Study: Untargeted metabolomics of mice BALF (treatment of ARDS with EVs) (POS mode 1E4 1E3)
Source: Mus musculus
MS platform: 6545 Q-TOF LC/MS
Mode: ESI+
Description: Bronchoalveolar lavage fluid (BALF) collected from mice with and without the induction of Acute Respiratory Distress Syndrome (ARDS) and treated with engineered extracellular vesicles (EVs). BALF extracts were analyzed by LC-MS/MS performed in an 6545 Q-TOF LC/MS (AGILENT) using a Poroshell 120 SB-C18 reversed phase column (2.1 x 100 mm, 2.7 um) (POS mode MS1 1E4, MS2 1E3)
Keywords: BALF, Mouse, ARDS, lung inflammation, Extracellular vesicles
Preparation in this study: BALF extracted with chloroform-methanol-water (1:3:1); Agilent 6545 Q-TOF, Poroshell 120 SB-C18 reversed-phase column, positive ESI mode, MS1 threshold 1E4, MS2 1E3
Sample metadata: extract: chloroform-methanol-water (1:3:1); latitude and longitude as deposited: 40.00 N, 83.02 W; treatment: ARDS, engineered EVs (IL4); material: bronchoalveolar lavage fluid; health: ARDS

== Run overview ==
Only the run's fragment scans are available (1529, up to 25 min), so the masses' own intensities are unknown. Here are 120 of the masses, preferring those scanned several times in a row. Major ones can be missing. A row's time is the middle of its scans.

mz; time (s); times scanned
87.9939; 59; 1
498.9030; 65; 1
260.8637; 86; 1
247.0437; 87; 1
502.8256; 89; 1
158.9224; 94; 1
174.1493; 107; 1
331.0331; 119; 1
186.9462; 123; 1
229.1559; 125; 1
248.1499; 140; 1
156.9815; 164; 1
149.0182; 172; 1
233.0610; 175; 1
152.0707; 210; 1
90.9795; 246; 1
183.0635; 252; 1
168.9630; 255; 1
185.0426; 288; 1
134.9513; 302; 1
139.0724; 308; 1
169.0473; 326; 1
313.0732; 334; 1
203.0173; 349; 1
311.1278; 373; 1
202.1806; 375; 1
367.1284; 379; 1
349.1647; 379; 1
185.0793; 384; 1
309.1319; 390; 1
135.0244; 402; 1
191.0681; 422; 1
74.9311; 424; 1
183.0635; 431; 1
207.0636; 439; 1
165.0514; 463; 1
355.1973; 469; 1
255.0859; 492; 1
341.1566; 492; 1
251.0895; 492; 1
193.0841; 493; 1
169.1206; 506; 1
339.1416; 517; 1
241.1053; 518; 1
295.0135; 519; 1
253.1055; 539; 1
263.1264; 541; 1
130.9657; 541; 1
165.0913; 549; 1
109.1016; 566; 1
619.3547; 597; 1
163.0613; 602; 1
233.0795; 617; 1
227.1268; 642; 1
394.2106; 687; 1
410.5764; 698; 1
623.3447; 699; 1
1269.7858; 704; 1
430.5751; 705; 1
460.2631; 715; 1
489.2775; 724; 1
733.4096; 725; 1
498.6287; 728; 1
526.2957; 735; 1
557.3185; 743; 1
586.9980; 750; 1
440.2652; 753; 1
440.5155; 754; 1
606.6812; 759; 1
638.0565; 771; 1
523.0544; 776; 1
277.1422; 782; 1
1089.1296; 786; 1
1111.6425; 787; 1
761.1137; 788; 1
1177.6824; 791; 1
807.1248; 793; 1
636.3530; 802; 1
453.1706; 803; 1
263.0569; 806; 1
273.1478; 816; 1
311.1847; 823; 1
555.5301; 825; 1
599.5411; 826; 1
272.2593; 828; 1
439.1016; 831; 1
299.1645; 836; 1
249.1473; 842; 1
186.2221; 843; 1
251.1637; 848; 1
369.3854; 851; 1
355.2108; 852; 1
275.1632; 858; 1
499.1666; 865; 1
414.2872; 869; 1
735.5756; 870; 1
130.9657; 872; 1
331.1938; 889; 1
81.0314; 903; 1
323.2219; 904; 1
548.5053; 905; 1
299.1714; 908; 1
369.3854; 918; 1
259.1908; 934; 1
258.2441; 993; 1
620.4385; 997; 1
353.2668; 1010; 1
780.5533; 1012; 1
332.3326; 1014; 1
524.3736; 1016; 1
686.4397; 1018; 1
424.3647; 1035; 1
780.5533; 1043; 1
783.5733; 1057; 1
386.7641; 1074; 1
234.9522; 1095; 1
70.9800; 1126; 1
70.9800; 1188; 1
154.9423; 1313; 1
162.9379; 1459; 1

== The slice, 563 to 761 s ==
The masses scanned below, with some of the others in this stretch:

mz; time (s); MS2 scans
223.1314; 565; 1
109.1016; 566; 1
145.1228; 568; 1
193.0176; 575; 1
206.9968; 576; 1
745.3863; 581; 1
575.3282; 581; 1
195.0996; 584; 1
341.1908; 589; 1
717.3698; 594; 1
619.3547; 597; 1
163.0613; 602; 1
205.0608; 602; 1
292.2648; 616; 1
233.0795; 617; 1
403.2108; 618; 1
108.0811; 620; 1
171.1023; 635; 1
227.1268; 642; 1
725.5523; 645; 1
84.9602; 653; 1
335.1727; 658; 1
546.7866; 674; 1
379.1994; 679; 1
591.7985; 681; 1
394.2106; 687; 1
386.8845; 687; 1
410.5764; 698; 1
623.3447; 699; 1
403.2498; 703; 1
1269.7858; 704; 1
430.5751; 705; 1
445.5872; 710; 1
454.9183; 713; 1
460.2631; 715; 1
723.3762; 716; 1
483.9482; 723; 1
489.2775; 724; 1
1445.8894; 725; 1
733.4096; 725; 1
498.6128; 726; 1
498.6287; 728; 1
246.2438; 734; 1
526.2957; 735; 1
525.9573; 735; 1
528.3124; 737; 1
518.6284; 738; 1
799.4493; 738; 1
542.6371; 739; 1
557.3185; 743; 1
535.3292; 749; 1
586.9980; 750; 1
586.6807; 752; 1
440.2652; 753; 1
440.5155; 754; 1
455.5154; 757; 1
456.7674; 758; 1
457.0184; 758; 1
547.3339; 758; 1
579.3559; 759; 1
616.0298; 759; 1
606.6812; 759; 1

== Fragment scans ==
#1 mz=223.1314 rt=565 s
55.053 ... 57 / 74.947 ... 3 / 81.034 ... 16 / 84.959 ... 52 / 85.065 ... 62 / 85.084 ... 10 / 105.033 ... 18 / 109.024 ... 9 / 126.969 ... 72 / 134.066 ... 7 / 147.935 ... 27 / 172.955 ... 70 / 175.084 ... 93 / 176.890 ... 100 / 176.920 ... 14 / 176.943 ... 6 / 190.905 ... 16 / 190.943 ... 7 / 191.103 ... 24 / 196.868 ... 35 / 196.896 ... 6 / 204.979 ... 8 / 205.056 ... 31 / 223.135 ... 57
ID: No annotation.

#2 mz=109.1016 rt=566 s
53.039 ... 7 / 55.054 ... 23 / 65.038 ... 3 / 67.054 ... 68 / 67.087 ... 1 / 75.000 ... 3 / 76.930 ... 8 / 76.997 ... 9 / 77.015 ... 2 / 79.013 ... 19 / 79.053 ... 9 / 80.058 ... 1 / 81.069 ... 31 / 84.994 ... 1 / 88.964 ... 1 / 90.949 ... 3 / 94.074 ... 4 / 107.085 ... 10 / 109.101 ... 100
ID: The ion is C8H13+. Confidence 0.99.
Peak formulas, by exact mass:
  109.101 precursor
  79.053 C6H7+ (loss of C2H6)
  67.054 C5H7+ (loss of C3H6)
  55.054 C4H7+ (loss of C4H6)
  53.039 C4H5+ (loss of C4H8)

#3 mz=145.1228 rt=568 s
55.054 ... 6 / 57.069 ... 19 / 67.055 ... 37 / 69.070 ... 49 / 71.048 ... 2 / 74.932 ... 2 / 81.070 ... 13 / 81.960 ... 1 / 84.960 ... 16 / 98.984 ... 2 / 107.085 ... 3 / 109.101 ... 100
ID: Ion C8H17O2+, likely [M+H]+ of C8H16O2; structure open. Confidence 0.93.
Peak formulas, by exact mass:
  109.101 C8H13+ (loss of 2 H2O)
  81.070 C6H9+
  69.070 C5H9+ (loss of C3H8O2)
  67.055 C5H7+
  57.069 C4H9+ (loss of C4H8O2)
  55.054 C4H7+ (loss of C4H10O2)

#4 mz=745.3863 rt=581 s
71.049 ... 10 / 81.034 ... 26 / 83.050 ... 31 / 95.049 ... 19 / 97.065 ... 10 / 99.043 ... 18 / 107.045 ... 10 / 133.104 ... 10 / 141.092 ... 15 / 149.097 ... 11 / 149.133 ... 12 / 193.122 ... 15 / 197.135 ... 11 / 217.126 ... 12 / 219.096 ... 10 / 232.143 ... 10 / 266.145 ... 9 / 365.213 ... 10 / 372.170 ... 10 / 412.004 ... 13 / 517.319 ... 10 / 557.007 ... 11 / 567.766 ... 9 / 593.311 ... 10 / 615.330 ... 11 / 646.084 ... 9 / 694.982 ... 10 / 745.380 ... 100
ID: Unassigned.

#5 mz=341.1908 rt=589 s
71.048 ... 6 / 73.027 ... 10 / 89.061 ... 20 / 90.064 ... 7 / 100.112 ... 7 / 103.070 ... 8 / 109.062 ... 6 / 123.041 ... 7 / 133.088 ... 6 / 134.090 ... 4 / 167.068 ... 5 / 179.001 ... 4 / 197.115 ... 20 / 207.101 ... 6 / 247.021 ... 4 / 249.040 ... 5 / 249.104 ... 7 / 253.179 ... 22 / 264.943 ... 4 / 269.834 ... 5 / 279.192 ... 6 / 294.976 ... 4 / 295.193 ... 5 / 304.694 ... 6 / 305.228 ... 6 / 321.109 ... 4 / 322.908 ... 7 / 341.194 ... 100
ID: Unassigned.

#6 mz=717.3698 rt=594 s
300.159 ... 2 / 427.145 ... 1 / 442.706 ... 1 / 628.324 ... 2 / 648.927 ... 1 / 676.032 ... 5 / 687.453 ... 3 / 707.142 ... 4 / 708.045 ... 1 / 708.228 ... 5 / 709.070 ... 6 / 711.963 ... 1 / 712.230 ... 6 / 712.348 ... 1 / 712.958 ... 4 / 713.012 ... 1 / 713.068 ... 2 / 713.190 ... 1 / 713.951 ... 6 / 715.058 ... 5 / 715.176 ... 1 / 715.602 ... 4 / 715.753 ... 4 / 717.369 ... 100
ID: Tentative composition C30H62KO16+. Another ion of the same compound would help confirm this.

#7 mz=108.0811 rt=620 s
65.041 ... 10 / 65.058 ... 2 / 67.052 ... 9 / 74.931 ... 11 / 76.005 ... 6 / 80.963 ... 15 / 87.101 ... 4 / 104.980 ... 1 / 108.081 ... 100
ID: Tentative composition C7H10N+.

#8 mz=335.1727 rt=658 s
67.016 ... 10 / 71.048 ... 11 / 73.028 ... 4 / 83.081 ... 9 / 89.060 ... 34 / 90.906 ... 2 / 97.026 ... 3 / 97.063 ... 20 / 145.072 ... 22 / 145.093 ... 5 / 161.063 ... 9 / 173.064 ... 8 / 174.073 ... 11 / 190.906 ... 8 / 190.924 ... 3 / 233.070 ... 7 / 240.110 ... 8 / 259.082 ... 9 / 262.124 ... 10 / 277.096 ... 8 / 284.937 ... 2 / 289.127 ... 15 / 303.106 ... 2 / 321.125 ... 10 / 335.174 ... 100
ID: Unknown.

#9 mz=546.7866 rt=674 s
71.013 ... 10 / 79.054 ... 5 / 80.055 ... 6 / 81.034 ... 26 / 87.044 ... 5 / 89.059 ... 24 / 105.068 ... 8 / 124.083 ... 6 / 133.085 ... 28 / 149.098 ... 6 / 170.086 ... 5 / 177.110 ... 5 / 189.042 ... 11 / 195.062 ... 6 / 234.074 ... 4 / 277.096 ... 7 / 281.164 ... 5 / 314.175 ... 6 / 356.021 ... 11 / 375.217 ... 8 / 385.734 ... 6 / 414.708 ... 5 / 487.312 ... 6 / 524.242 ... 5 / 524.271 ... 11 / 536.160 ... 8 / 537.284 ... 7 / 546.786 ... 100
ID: Unknown.

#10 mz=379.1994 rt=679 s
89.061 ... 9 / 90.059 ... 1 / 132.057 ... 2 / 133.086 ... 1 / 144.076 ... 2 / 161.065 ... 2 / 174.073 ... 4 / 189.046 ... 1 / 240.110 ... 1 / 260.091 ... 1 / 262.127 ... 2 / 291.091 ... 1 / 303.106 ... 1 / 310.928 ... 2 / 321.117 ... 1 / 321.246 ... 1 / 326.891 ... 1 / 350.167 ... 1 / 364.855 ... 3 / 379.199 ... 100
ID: No confident match or formula.

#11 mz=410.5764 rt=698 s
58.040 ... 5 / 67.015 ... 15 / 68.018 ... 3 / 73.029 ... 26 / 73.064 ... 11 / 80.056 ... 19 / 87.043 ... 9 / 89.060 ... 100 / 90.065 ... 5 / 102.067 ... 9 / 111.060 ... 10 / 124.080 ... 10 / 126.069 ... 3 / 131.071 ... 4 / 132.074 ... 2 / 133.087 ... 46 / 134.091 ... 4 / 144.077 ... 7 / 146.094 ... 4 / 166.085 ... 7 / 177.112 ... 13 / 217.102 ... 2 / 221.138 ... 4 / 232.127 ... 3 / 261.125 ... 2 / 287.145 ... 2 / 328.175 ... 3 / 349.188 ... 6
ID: No annotation.

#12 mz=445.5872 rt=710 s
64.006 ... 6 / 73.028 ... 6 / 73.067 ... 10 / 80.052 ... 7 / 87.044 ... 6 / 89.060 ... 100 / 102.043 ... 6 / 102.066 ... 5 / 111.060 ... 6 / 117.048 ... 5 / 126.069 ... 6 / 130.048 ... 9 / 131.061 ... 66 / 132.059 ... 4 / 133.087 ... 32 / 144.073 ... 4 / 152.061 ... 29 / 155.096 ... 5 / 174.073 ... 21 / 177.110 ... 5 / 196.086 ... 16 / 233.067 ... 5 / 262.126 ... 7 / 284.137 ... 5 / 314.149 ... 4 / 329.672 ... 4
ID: Not annotated.

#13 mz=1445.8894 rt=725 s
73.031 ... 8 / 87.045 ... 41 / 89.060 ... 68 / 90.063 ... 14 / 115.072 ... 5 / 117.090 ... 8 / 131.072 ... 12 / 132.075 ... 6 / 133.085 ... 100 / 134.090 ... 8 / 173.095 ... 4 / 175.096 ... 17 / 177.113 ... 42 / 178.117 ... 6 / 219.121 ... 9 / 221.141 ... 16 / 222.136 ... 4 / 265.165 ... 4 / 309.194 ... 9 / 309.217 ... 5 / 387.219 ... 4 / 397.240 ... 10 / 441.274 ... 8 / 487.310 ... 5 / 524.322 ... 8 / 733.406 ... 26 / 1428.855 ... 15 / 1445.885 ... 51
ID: Precursor loses NH3 to 1428.855.

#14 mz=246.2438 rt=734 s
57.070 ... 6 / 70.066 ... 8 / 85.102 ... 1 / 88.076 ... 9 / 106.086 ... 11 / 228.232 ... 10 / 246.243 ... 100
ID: The ion is C14H32NO2+. Confidence 1.00.
Peak formulas, by exact mass:
  246.243 precursor
  228.232 C14H30NO+ (loss of H2O)
  85.102 C6H13+ (loss of C8H19NO2)
  57.070 C4H9+ (loss of C10H23NO2)

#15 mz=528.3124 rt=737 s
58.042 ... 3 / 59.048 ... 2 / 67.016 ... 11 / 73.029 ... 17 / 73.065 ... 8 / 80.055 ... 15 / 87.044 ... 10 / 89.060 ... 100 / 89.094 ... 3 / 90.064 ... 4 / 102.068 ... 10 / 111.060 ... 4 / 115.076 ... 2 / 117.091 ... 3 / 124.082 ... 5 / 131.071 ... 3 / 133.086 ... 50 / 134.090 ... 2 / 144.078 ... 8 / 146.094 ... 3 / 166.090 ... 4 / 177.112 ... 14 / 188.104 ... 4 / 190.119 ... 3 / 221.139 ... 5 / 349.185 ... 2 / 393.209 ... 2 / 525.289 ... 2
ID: Tentative formulas, best first: C26H46N3O6S+, score 0.12.

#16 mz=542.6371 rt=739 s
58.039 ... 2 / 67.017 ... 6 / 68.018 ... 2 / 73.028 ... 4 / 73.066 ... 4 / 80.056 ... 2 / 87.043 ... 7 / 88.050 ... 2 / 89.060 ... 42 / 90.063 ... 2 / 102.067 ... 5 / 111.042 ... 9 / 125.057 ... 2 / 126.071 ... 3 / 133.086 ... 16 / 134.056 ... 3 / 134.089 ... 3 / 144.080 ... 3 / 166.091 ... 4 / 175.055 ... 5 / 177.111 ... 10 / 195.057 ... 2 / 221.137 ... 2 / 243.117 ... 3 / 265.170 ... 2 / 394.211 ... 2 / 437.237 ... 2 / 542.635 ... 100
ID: Unknown.

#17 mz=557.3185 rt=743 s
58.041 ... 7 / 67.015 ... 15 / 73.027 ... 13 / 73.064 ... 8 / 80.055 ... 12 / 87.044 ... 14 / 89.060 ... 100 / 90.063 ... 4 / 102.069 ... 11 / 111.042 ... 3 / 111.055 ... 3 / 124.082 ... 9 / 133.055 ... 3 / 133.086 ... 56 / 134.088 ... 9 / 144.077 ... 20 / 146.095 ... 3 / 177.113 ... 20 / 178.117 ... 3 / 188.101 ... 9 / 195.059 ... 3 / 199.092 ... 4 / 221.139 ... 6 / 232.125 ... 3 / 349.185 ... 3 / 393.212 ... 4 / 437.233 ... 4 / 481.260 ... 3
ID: Unknown.

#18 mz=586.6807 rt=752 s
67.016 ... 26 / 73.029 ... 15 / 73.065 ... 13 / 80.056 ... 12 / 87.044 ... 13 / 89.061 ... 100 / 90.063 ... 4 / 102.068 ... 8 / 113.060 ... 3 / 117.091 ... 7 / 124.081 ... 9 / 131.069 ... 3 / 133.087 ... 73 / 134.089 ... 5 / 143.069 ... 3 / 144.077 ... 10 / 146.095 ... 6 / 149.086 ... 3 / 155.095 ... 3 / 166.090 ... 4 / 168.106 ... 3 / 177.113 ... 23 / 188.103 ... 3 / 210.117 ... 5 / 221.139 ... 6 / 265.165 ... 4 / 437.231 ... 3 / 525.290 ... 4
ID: No confident match or formula.

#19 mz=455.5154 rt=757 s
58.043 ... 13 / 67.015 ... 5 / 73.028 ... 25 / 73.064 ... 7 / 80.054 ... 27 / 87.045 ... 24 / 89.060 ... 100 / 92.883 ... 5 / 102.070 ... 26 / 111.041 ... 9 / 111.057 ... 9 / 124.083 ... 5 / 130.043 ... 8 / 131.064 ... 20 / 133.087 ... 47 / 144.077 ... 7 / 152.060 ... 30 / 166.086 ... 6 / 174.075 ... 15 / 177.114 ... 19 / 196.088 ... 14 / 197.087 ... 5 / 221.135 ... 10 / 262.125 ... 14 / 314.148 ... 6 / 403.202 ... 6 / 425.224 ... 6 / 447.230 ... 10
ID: Unknown.

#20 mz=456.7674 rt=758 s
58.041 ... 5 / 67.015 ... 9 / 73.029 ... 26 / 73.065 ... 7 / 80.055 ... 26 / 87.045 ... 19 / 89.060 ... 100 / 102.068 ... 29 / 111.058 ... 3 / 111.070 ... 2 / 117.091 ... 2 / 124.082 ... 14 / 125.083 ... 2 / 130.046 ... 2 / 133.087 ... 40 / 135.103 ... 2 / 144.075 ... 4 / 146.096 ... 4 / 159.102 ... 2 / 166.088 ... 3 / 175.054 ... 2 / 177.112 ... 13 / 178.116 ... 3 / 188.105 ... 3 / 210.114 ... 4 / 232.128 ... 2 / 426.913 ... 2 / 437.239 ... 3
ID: Unknown.

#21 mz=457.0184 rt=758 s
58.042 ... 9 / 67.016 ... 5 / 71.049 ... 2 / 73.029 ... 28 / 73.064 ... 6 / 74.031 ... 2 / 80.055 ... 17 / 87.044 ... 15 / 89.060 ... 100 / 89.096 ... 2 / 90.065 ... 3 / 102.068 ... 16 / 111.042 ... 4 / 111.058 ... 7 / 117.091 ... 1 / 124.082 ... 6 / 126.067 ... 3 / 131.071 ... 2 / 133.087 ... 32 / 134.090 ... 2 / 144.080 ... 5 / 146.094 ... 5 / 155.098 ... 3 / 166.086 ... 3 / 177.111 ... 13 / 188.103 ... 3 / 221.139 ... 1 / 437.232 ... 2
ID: Not annotated.

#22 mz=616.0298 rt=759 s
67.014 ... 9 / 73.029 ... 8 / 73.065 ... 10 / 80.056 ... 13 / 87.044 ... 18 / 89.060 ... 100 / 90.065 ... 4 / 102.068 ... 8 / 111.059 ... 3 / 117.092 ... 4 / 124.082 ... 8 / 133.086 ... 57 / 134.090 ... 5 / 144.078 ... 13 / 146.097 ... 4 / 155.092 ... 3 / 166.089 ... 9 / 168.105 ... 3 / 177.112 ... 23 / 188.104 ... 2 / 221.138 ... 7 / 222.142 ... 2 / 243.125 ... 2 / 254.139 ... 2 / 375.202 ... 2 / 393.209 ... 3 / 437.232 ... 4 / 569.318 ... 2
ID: Not annotated.

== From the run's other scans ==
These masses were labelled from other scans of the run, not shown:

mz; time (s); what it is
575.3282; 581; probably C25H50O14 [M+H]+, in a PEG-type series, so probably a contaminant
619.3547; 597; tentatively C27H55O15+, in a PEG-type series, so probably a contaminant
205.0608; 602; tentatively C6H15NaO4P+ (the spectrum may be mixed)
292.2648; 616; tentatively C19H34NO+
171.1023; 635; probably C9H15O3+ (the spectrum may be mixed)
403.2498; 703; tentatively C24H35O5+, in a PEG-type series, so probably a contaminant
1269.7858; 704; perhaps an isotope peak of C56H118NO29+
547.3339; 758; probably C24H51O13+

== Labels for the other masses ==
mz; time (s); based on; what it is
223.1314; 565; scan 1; not assigned
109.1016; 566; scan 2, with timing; probably [M+H-2H2O]+ of the molecule that gives 145.1228 (C8H16O2)
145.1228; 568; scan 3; probably C8H16O2 [M+H]+
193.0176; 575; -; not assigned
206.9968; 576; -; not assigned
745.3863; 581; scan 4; not assigned
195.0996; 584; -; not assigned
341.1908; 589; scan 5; not assigned
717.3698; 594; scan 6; tentatively C30H62KO16+
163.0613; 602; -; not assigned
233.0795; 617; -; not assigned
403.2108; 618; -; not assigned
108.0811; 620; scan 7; tentatively C7H10N+
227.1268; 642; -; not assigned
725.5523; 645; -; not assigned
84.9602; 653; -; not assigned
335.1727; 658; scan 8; not assigned
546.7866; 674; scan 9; not assigned
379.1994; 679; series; probably a PEG-type polymer or detergent, one of a series 44.026 Da apart in neutral mass
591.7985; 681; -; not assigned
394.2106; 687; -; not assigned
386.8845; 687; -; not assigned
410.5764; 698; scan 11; not assigned
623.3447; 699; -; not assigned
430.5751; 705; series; probably a PEG-type polymer or detergent, one of a series 44.026 Da apart in neutral mass
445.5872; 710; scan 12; not assigned
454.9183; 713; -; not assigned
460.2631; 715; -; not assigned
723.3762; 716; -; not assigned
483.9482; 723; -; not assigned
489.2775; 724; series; probably a PEG-type polymer or detergent, one of a series 44.026 Da apart in neutral mass
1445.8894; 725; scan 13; not assigned
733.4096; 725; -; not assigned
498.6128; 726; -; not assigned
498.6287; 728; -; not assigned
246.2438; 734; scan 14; C14H32NO2+
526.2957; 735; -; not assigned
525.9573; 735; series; probably a PEG-type polymer or detergent, one of a series 44.026 Da apart in neutral mass
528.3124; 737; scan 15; not assigned
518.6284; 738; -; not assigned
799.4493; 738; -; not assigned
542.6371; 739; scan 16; not assigned
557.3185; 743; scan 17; not assigned
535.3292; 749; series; probably a PEG-type polymer or detergent, one of a series 44.026 Da apart in neutral mass
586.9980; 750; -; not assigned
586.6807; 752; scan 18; not assigned
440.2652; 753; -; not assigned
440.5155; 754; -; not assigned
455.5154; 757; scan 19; not assigned
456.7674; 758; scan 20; not assigned
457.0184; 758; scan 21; not assigned
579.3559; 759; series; probably a PEG-type polymer or detergent, one of a series 44.026 Da apart in neutral mass
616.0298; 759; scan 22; not assigned
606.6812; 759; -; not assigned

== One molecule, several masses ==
- At 568 s, 2 masses probably come from one molecule, C8H16O2: 145.1228 [M+H]+ and 109.1016 [M+H-2H2O]+.